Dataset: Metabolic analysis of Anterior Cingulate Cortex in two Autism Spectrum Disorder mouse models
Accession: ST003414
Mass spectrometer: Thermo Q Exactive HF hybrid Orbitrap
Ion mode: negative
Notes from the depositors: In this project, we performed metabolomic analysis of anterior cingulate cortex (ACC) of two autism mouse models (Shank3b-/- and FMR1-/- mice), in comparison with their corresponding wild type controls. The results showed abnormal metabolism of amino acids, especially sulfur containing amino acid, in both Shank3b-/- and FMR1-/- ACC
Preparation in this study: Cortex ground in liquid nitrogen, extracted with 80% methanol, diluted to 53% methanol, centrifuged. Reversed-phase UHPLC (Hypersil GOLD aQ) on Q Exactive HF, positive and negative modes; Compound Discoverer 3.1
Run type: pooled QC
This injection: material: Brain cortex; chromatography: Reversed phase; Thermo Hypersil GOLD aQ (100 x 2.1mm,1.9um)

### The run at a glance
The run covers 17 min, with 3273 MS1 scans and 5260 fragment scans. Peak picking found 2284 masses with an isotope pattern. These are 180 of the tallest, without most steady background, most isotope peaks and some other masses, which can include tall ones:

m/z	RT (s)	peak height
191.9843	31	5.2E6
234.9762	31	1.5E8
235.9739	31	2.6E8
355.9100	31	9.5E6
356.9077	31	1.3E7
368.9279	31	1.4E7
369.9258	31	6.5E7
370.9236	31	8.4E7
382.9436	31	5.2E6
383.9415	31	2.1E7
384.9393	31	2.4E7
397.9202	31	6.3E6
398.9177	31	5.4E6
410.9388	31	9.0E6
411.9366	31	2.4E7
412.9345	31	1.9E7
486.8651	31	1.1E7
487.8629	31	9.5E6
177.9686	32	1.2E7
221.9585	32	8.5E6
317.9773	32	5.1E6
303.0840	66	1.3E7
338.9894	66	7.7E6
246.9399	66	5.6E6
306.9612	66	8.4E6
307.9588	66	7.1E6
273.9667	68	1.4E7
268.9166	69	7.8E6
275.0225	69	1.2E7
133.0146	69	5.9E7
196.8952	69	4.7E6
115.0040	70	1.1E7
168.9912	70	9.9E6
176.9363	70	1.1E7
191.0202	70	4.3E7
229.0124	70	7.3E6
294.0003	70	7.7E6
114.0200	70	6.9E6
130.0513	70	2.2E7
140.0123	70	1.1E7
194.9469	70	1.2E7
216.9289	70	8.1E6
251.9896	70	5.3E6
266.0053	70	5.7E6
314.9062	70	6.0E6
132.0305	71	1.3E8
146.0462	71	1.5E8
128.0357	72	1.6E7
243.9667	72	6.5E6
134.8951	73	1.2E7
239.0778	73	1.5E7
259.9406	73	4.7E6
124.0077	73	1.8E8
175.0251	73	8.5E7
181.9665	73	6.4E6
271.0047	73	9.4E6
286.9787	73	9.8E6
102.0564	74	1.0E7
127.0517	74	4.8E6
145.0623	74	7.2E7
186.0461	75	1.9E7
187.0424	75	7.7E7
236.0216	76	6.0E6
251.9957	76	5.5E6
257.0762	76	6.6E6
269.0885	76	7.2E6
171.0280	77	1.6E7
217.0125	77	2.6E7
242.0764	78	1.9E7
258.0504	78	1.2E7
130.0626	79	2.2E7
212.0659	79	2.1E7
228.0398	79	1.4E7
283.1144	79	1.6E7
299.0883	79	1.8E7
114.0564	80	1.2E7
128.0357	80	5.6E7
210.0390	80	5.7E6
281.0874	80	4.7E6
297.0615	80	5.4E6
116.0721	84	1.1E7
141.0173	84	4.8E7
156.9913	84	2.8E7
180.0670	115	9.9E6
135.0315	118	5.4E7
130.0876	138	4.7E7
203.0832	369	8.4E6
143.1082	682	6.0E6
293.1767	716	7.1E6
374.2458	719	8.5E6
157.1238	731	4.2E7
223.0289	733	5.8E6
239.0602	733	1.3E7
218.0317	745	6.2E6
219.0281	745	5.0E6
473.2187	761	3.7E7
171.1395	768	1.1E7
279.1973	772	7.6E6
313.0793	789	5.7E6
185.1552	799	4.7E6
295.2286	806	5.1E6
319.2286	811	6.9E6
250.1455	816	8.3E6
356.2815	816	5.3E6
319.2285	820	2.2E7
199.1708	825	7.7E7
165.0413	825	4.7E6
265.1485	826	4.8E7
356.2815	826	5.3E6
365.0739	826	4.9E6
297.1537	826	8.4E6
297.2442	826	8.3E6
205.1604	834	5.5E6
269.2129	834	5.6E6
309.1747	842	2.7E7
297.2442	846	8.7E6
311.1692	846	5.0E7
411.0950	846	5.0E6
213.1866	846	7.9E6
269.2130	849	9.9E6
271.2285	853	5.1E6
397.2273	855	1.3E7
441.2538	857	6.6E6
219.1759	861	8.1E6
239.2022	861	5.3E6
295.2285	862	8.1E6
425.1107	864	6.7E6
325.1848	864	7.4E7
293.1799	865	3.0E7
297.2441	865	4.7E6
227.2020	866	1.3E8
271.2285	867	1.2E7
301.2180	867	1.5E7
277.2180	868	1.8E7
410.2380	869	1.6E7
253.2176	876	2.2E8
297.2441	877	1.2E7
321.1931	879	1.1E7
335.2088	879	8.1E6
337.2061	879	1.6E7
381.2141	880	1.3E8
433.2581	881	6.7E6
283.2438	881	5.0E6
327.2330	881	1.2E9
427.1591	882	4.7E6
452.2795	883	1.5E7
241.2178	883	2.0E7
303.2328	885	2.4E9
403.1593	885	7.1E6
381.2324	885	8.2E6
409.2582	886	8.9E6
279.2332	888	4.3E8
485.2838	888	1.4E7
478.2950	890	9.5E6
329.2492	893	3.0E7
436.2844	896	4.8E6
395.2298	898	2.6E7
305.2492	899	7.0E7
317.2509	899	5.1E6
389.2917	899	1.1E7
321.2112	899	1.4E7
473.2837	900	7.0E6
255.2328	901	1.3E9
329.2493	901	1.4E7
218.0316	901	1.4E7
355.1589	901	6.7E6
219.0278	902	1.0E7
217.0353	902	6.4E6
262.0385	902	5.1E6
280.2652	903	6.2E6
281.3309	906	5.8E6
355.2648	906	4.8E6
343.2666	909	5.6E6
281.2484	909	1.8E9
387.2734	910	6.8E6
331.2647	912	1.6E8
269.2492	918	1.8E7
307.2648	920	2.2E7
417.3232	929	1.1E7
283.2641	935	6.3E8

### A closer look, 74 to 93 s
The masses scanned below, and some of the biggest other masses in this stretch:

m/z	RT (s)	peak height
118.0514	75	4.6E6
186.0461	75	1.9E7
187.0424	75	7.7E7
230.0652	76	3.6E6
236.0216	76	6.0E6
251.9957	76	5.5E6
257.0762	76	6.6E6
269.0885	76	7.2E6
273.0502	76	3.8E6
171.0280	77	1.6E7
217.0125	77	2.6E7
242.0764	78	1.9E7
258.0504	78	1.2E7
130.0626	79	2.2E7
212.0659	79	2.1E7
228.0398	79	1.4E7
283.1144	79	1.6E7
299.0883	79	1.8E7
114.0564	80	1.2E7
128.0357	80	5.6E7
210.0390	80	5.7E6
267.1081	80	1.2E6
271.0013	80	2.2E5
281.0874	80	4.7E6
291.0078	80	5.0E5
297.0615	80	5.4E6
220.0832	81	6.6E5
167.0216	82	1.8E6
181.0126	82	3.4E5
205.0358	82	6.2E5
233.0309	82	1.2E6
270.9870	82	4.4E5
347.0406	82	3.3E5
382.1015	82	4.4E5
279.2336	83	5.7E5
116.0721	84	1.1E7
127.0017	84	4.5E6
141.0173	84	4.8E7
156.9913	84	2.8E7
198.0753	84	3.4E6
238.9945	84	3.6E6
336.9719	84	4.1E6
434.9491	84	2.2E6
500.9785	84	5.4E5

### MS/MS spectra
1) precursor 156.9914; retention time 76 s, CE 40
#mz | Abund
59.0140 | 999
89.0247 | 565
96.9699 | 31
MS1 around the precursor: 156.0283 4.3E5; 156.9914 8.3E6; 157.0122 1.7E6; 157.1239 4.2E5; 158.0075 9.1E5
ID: Precursor loses H3PO4 to 59.0140. Tentative formulas, best first: C3H6ClO5- 0.08.

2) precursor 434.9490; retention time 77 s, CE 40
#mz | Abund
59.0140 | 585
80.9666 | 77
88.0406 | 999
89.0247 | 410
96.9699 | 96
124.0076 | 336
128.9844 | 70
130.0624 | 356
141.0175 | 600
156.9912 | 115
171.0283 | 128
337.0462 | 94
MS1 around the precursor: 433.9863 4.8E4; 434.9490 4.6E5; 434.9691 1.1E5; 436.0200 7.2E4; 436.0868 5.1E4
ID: Reads as salt cluster ion (C8H15O12PNaK2-).

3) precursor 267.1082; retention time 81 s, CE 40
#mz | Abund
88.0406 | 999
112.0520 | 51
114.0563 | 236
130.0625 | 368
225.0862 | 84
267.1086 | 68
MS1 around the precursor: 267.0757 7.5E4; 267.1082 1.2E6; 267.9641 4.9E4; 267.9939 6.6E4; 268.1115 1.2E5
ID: No annotation.

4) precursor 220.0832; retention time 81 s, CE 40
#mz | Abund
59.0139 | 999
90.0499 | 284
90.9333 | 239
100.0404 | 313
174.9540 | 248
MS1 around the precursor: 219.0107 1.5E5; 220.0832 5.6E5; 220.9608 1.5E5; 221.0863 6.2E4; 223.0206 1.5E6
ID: Ion C8H14NO6-, likely [M-H]- of C8H15NO6; structure open.
Fragment ions: 100.0404 = C4H6NO2-; 59.0139 = C2H3O2-
Chance of each structure for C8H15NO6 [M-H]-: N-Acetyl-D-Mannosamine, CC(=O)NC(C=O)C(O)C(O)C(O)CO: 0.30; N-acetylglucosamine, CC(=O)NC1C(O)OC(CO)C(O)C1O: 0.05; CC(=O)NC(C(=O)CO)C(O)C(O)CO: 0.03; not listed: 0.62

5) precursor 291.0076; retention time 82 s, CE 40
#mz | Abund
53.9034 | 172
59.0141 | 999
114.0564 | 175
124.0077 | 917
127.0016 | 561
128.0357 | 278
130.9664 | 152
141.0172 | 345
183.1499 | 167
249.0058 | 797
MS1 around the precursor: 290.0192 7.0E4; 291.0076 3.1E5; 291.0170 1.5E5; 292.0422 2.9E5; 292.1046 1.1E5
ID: Not annotated.

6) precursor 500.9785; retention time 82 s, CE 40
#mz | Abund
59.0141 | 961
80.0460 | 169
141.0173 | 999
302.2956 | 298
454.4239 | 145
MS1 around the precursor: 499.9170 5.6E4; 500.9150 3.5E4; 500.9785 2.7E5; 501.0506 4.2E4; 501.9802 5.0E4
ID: Reads as salt cluster ion (C10H18O14PNa3K-).

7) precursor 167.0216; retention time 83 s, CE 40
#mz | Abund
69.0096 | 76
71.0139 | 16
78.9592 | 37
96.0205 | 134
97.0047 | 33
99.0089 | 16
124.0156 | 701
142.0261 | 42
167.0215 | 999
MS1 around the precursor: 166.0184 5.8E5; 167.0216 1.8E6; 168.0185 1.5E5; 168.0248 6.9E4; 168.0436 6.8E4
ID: Putatively Uric acid (C5H4N4O3, [M-H]-): O=c1[nH]c(=O)c2[nH]c(=O)[nH]c2[nH]1. Compound class: Organoheterocyclic compounds > Imidazopyrimidines.
Fragment ions: 167.0215 = C5H3N4O3- precursor; 124.0156 = C4H2N3O2- (loss of HNCO); 97.0047 = C3HN2O2- (loss of C2H2N2O); 96.0205 = C3H2N3O- (loss of C2HNO2); 69.0096 = C2HN2O- (loss of C3H2N2O2)

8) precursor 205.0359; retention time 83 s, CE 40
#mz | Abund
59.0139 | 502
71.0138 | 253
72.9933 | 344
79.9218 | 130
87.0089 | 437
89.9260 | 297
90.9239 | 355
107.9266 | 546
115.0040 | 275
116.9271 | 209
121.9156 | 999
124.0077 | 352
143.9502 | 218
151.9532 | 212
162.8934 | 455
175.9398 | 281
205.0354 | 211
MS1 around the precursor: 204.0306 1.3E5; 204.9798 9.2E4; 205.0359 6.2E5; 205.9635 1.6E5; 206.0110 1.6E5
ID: Best ion formula, uncertain: C7H9O7-. Much of the strong signal is not assigned to this ion.

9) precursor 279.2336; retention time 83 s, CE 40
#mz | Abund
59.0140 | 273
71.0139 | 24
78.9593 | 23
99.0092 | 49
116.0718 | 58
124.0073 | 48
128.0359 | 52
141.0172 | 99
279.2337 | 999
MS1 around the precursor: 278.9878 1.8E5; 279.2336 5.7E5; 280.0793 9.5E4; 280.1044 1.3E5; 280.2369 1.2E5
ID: Best ion formula, uncertain: C18H31O2-.

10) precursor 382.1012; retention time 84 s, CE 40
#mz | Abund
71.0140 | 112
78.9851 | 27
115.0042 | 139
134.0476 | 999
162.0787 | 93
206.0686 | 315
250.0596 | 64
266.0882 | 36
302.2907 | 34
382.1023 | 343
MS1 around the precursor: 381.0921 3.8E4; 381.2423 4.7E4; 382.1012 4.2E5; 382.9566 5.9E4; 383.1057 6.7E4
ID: [M-H]-, C14H17N5O8, O=C(O)CC(Nc1ncnc2c1ncn2C1OC(CO)C(O)C1O)C(=O)O, S-N6-succinyladenosine [level 2] Stereochemistry is not determined. (Nucleosides, nucleotides, and analogues / Purine nucleosides).
Fragment ions: 382.1023 = C14H16N5O8- precursor; 250.0596 = C9H8N5O4- (*n1cnc2c(NC(CC(=O)O)C(=O)O)ncnc21); 206.0686 = C8H8N5O2-; 162.0787 = C7H8N5-; 134.0476 = C5H4N5- deprotonated adenine; 115.0042 = C4H3O4- (*C(CC(=O)O)C(=O)O); 71.0140 = C3H3O2-

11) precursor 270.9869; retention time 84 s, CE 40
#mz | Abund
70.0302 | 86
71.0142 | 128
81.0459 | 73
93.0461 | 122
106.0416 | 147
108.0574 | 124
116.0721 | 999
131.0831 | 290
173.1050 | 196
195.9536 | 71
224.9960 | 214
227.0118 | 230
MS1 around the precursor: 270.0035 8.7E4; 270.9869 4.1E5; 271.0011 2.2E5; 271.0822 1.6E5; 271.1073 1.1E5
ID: No confident match or formula. The spectrum may be mixed.

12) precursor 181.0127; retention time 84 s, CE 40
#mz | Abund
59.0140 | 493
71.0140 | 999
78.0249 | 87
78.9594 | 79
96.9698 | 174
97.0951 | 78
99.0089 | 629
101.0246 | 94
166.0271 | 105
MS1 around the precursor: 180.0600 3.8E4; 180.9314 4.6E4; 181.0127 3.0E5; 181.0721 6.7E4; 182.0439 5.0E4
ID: No annotation.

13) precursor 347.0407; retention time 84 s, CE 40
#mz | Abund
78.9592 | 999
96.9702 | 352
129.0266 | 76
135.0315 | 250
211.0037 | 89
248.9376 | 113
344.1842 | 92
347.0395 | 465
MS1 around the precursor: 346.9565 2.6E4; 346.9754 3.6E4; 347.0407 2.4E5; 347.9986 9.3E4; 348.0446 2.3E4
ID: [M-H]- of C10H13N4O8P: Inosine-5'-monophosphate, O=c1nc[nH]c2c1ncn2C1OC(COP(=O)(O)O)C(O)C1O. Class: Purine nucleotides.
Fragment ions: 347.0395 = C10H12N4O8P- precursor; 211.0037 = C6H4N4O3P-; 135.0315 = C5H3N4O- (*n1cnc2c(=O)nc[nH]c21); 96.9702 = H2O4P- dihydrogen phosphate; 78.9592 = O3P- metaphosphate
Chance of each structure for C10H13N4O8P [M-H]-: Inosine-5'-monophosphate, O=c1nc[nH]c2c1ncn2C1OC(COP(=O)(O)O)C(O)C1O: 0.90; not listed: 0.10

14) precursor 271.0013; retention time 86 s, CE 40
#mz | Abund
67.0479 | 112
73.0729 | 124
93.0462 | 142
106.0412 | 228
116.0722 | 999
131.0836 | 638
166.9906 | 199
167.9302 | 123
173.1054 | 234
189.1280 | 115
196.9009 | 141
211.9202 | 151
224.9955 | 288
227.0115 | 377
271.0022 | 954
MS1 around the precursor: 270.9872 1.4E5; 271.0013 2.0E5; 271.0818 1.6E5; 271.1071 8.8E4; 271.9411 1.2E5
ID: Precursor loses CO2 to 227.0115. The spectrum may be mixed.

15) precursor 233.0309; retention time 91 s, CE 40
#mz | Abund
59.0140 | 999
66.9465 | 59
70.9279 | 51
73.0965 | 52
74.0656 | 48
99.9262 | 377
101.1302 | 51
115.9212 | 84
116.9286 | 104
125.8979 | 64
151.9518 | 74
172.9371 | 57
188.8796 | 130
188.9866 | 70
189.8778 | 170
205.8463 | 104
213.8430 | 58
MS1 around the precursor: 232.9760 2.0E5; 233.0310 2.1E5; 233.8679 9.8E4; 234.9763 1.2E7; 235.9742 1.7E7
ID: Best ion formula, uncertain: C8H9O8-. The spectrum may be mixed.
Fragment ions: 59.0140 = C2H3O2-

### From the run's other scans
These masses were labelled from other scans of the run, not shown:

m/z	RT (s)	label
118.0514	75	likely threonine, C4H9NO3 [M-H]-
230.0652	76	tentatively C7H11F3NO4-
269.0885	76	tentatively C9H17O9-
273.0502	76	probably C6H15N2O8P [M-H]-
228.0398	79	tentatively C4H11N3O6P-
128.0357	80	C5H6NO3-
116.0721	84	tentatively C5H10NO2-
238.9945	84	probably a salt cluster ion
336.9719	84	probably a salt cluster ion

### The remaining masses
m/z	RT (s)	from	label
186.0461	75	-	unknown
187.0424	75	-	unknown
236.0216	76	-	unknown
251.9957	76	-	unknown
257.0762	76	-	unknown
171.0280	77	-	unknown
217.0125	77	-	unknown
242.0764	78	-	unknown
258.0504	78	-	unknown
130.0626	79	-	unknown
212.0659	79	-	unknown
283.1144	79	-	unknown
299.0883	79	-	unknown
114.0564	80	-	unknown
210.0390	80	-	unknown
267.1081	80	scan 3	unknown
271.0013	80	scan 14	unknown
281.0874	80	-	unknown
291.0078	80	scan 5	unknown
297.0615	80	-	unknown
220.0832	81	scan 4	probably C8H15NO6 [M-H]-
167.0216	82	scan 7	putatively Uric acid, C5H4N4O3 [M-H]-
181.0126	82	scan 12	unknown
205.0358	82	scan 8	tentatively C7H9O7- (the spectrum may be mixed)
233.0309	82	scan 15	tentatively C8H9O8- (the spectrum may be mixed)
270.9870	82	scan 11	unknown
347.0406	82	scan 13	Inosine-5'-monophosphate, C10H13N4O8P [M-H]-
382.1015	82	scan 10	putatively S-N6-succinyladenosine, C14H17N5O8 [M-H]-
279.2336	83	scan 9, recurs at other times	tentatively C18H31O2- (perhaps background, or a peak's tail)
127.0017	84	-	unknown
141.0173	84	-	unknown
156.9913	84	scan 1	unknown
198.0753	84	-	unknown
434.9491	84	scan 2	probably a salt cluster ion
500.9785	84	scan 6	probably a salt cluster ion